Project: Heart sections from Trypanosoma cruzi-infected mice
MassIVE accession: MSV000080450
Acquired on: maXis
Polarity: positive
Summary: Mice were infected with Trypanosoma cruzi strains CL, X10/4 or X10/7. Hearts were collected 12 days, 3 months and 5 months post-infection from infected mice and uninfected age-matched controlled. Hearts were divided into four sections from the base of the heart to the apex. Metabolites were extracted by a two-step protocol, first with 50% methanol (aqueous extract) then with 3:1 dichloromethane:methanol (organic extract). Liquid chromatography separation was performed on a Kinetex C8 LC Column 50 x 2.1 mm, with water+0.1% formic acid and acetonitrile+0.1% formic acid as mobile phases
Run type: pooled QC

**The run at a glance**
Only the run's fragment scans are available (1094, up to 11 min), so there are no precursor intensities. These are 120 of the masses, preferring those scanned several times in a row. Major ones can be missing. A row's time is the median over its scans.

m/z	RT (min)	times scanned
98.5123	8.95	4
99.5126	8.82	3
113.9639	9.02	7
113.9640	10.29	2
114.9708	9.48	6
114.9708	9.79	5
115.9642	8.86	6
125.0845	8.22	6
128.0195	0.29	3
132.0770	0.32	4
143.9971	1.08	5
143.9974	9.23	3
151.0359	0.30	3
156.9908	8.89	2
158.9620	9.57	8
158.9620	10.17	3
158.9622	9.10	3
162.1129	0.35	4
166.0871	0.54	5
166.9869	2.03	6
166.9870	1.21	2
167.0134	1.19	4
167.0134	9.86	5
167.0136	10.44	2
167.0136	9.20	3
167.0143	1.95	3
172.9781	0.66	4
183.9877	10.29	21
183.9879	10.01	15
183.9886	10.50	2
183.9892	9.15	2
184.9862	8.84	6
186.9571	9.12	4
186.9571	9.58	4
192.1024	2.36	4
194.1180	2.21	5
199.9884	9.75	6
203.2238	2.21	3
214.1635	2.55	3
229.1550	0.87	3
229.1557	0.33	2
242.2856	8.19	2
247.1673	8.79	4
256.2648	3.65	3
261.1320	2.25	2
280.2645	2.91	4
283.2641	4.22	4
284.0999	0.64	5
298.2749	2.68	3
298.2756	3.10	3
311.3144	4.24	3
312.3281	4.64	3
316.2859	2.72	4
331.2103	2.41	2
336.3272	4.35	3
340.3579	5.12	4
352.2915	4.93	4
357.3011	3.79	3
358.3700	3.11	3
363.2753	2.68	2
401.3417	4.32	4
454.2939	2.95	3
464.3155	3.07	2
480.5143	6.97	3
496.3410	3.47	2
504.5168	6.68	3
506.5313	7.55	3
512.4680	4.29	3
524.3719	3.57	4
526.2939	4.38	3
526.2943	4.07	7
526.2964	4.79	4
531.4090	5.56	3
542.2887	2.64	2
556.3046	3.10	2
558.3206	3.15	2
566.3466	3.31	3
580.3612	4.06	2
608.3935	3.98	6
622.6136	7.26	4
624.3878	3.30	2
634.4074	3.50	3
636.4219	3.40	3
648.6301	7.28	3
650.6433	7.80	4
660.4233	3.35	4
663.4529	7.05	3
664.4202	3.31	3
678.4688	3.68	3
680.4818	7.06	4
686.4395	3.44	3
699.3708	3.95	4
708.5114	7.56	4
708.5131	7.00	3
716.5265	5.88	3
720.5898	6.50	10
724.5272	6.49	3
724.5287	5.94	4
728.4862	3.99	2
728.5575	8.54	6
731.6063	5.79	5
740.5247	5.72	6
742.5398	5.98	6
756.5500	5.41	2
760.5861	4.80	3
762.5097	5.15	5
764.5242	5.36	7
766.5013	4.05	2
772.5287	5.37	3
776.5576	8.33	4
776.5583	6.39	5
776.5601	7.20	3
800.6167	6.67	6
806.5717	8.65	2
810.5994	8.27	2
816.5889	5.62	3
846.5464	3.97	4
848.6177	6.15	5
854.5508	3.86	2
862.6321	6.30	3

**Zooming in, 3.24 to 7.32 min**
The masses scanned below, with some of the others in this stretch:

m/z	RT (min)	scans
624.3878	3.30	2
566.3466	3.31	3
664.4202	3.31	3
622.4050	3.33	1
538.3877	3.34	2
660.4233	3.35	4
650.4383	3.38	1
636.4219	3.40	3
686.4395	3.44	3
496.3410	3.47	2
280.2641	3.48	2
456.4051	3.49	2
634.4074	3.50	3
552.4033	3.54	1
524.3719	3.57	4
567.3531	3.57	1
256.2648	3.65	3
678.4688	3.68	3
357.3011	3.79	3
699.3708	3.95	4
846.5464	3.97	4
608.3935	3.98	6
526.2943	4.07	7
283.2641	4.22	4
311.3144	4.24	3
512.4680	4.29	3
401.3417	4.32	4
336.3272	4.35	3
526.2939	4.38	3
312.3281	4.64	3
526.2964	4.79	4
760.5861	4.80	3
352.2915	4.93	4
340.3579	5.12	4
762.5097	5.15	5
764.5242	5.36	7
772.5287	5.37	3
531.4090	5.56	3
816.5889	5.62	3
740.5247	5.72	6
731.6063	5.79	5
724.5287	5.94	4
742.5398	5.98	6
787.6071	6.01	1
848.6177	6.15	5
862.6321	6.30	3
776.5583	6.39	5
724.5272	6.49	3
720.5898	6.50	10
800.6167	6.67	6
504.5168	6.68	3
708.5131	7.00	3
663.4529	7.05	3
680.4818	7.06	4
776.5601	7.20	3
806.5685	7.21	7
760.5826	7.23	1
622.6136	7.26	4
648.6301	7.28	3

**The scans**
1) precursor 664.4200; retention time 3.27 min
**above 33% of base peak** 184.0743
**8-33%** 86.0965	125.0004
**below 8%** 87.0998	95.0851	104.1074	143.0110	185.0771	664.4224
Best ion formula, uncertain: C33H63NO10P+.
Peak assignments: 86.0965: C5H12N+; 664.4224: C33H63NO10P+ precursor

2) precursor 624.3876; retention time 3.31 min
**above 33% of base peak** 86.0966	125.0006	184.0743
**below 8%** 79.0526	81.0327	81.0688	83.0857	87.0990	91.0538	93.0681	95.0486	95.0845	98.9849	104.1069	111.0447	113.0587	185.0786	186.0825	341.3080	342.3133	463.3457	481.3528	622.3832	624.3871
A weak lead: PC 22:1;O2, C30H58NO10P, [M+H]+.
Peak assignments: 86.0966: C5H12N+

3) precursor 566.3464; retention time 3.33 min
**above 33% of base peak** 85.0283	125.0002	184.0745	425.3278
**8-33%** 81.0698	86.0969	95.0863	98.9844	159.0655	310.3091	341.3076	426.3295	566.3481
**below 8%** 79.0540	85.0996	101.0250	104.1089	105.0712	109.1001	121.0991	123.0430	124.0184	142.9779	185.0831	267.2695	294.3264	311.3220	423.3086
The ion is C27H53NO9P+.
Peak assignments: 81.0698: C6H9+; 85.0283: C4H5O2+; 85.0996: C6H13+; 86.0969: C5H12N+; 95.0863: C7H11+; 98.9844: H4O4P+; 109.1001: C8H13+; 159.0655: C7H11O4+; 310.3091: C20H40NO+; 425.3278: C25H45O5+; 566.3481: C27H53NO9P+ precursor

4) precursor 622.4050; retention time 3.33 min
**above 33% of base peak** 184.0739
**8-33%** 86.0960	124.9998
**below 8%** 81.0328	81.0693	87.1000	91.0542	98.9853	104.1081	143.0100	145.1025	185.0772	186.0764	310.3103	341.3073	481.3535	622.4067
Likely formula C31H61NO9P ([M]+, ion C31H61NO9P+).
Peak assignments: 86.0960: C5H12N+; 98.9853: H4O4P+; 104.1081: C5H14NO+; 622.4067: C31H61NO9P+ precursor

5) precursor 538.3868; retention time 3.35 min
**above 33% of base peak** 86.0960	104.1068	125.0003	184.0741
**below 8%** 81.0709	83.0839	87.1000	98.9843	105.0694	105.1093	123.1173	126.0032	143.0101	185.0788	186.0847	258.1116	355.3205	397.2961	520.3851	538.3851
LPC 19:0, C27H56NO7P, [M+H]+; lysophosphatidylcholine by its class-specific fragments.
Peak assignments: 86.0960: C5H12N+; 98.9843: H4O4P+; 104.1068: C5H14NO+; 143.0101: C2H8O5P+; 538.3851: C27H57NO7P+ precursor

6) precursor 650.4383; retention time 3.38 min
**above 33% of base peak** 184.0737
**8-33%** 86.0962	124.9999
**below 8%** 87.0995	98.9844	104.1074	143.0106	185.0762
Likely the lipid PC 25:1;O (C33H65NO9P, [M]+).
Peak assignments: 86.0962: C5H12N+

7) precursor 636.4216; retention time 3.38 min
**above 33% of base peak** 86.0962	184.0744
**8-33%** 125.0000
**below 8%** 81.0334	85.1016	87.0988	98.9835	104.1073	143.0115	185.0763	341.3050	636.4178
The ion is C32H63NO9P+. Likely class: Glycerophospholipids.
Peak assignments: 86.0962: C5H12N+; 636.4178: C32H63NO9P+ precursor

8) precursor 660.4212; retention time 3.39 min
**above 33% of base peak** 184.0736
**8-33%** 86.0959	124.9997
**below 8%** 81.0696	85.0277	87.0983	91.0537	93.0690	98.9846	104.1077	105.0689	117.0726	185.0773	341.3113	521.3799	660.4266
A weak lead: PC 26:2;O2, C34H64NO10P, [M+H-H2O]+.
Peak assignments: 86.0959: C5H12N+; 660.4266: C34H63NO9P+ precursor

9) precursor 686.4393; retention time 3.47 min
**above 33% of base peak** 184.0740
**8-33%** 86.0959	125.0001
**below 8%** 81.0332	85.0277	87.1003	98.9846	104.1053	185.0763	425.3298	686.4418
Best ion formula, uncertain: C36H65NO9P+.
Peak assignments: 86.0959: C5H12N+; 686.4418: C36H65NO9P+ precursor

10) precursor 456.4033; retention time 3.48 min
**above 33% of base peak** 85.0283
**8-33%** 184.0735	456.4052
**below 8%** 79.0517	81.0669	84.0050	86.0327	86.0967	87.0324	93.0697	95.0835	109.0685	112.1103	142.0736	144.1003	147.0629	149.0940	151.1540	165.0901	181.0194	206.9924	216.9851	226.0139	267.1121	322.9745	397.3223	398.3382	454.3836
Best ion formula, uncertain: C27H54NO4+. Likely class: Fatty Acyls.
Peak assignments: 85.0283: C4H5O2+; 86.0967: C5H12N+; 144.1003: C7H14NO2+; 456.4052: C27H54NO4+ precursor

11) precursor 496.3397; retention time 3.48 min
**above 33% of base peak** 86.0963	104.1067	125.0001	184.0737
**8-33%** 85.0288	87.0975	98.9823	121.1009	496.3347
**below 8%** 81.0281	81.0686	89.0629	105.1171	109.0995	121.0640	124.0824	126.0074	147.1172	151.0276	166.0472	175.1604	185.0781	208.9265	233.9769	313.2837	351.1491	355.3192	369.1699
Level 3: LPC 16:0 | C24H50NO7P | [M+H]+. Branching and the place of the chain on the backbone are not determined.
Peak assignments: 81.0686: C6H9+; 85.0288: C4H5O2+; 86.0963: C5H12N+; 104.1067: C5H14NO+; 121.0640: C8H9O+; 121.1009: C9H13+; 147.1172: C11H15+; 355.3192: C22H43O3+; 496.3347: C24H51NO7P+ precursor

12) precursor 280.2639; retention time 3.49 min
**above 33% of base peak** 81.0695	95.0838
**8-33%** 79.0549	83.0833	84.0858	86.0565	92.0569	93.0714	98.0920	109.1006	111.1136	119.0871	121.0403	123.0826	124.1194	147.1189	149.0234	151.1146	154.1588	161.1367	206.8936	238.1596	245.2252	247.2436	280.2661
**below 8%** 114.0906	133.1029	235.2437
A weak lead: FA 18:2 amide, C18H33NO, [M+H]+. A better scan would help confirm this.
Peak assignments: 79.0549: C6H7+; 81.0695: C6H9+; 93.0714: C7H9+; 95.0838: C7H11+; 109.1006: C8H13+; 114.0906: C6H12NO+; 119.0871: C9H11+; 154.1588: C10H20N+; 235.2437: C17H31+; 245.2252: C18H29+; 280.2661: C18H34NO+ precursor

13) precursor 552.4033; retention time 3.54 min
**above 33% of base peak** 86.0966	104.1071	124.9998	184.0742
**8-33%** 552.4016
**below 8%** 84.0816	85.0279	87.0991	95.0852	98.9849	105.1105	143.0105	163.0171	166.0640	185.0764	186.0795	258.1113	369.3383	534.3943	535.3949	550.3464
Level 3: LPC 20:0 | C28H58NO7P | [M+H]+.
Peak assignments: 86.0966: C5H12N+; 104.1071: C5H14NO+; 552.4016: C28H59NO7P+ precursor

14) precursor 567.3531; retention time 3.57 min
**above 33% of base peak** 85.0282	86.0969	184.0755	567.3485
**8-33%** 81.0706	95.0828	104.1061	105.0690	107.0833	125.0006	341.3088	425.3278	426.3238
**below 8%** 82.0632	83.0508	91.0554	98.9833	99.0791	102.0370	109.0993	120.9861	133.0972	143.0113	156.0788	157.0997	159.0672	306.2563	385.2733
Fragments with one fitting formula: 104.1061 C5H14NO+, 86.0969 C5H12N+, 83.0508 C5H7O+, 81.0706 C6H9+. No formula scored well. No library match.

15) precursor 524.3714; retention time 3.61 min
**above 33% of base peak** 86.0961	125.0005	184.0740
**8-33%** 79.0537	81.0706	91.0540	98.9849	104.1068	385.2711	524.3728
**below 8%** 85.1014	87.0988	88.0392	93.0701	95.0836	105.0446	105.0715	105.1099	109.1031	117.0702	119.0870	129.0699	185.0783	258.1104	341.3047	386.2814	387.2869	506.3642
lysophosphatidylcholine; LPC 18:0; C26H54NO7P; [M+H]+. The spectrum gives chain length, not branching or attachment site.
Peak assignments: 79.0537: C6H7+; 81.0706: C6H9+; 86.0961: C5H12N+; 88.0392: C3H6NO2+; 91.0540: C7H7+; 93.0701: C7H9+; 98.9849: H4O4P+; 104.1068: C5H14NO+; 341.3047: C21H41O3+; 385.2711: C18H42O6P+; 524.3728: C26H55NO7P+ precursor

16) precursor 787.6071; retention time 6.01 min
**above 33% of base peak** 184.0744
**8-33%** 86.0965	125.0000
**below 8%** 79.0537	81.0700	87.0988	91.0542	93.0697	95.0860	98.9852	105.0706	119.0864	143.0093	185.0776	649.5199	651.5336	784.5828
The ion is C44H85NO8P+. The selected precursor is its M+1 isotope peak.

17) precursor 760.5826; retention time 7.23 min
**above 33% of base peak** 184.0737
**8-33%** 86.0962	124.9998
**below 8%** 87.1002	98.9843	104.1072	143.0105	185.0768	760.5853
Fragments are those of a phosphatidylcholine. Mass fits PC 34:1, C42H82NO8P, as [M+H]+.
Peak assignments: 86.0962: C5H12N+; 760.5853: C42H83NO8P+ precursor

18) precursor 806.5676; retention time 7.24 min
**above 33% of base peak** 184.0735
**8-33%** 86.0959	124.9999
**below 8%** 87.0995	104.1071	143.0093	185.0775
[M+H]+ of PC 38:6, C46H80NO8P (rule-based lipid annotation).
Peak assignments: 86.0959: C5H12N+

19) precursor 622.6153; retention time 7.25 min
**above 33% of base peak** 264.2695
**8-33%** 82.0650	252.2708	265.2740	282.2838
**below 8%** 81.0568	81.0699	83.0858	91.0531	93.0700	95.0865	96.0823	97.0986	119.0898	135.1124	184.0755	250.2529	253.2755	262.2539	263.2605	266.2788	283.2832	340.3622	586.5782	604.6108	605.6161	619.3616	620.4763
Likely formula C40H79NO3 ([M+H]+, ion C40H80NO3+).
Peak assignments: 81.0699: C6H9+; 82.0650: C5H8N+; 93.0700: C7H9+; 96.0823: C6H10N+; 252.2708: C17H34N+; 262.2539: C18H32N+; 264.2695: C18H34N+

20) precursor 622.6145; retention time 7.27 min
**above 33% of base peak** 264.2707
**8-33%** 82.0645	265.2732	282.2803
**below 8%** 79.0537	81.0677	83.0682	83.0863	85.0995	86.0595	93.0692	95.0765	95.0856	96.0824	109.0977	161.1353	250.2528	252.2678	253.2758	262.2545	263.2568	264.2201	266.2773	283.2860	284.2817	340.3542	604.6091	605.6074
Fragments are those of a ceramide. Mass fits Cer 18:1;O2/22:0, C40H79NO3, as [M+H]+. Double-bond positions are not determined.
Peak assignments: 82.0645: C5H8N+; 93.0692: C7H9+; 96.0824: C6H10N+; 252.2678: C17H34N+; 262.2545: C18H32N+; 264.2707: C18H34N+; 282.2803: C18H36NO+

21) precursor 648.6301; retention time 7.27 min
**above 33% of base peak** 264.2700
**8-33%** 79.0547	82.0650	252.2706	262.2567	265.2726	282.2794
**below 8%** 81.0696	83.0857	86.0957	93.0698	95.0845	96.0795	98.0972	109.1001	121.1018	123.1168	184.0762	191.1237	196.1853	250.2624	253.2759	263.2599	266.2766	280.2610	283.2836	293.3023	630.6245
[M+H]+ of Cer 18:1;O2/24:1, C42H81NO3 (rule-based lipid annotation). Double-bond positions are not determined.
Peak assignments: 79.0547: C6H7+; 81.0696: C6H9+; 82.0650: C5H8N+; 83.0857: C6H11+; 96.0795: C6H10N+; 252.2706: C17H34N+; 264.2700: C18H34N+; 282.2794: C18H36NO+

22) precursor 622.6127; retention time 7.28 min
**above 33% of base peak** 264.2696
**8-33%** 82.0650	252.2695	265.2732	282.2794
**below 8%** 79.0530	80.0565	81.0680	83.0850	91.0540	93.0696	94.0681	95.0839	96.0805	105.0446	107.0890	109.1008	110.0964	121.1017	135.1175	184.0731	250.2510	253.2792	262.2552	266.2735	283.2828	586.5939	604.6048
[M+H]+ of Cer 18:1;O2/22:0, C40H79NO3 (rule-based lipid annotation).
Peak assignments: 79.0530: C6H7+; 82.0650: C5H8N+; 83.0850: C6H11+; 93.0696: C7H9+; 95.0839: C7H11+; 96.0805: C6H10N+; 252.2695: C17H34N+; 262.2552: C18H32N+; 264.2696: C18H34N+; 282.2794: C18H36NO+; 604.6048: C40H78NO2+

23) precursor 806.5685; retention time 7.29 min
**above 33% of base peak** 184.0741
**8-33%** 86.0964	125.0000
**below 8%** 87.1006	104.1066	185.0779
Fragments are those of a phosphatidylcholine. Mass fits PC 38:6, C46H80NO8P, as [M+H]+. Only the total of carbons and double bonds is known.
Peak assignments: 86.0964: C5H12N+

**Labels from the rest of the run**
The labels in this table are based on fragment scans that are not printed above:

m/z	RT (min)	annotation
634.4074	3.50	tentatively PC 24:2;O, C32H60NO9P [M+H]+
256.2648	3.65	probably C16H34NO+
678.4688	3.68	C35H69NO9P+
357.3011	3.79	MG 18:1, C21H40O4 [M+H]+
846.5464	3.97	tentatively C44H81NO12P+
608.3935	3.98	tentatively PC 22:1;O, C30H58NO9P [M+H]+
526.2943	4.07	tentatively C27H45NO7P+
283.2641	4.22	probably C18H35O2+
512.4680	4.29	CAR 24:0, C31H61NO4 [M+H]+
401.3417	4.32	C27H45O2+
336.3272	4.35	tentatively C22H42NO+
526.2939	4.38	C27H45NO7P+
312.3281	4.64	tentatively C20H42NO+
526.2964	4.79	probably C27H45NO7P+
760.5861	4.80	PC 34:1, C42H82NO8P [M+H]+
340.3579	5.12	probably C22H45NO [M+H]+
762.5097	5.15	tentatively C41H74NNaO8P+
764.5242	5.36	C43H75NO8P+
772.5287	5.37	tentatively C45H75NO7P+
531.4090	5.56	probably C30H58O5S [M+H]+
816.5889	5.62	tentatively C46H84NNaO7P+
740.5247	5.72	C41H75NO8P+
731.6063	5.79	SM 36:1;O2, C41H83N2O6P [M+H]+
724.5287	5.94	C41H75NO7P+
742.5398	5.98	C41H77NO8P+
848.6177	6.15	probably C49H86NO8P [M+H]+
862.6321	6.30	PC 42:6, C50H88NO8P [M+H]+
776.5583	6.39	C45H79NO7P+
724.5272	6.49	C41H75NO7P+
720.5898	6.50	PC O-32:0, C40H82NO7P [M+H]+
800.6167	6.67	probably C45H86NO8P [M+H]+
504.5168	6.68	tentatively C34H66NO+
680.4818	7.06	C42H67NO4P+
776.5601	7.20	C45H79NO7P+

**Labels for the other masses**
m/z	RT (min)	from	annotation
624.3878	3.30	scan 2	tentatively PC 22:1;O2, C30H58NO10P [M+H]+
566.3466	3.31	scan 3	C27H53NO9P+
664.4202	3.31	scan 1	tentatively C33H63NO10P+
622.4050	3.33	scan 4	probably C31H61NO9P [M]+
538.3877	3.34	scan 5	LPC 19:0, C27H56NO7P [M+H]+
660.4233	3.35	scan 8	tentatively PC 26:2;O2, C34H64NO10P [M+H-H2O]+
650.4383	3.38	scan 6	likely PC 25:1;O, C33H65NO9P [M]+
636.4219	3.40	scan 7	C32H63NO9P+
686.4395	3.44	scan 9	tentatively C36H65NO9P+
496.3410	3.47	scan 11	LPC 16:0, C24H50NO7P [M+H]+
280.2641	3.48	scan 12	tentatively FA 18:2 amide, C18H33NO [M+H]+
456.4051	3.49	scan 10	tentatively C27H54NO4+
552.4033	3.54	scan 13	LPC 20:0, C28H58NO7P [M+H]+
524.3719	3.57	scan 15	LPC 18:0, C26H54NO7P [M+H]+
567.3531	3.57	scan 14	not assigned
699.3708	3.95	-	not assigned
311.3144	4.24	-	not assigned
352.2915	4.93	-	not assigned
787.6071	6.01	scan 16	perhaps an isotope peak of C44H85NO8P+
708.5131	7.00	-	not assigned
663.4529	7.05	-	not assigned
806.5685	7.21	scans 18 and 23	PC 38:6, C46H80NO8P [M+H]+
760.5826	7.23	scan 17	PC 34:1, C42H82NO8P [M+H]+
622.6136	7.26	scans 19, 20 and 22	Cer 18:1;O2/22:0, C40H79NO3 [M+H]+
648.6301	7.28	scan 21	Cer 18:1;O2/24:1, C42H81NO3 [M+H]+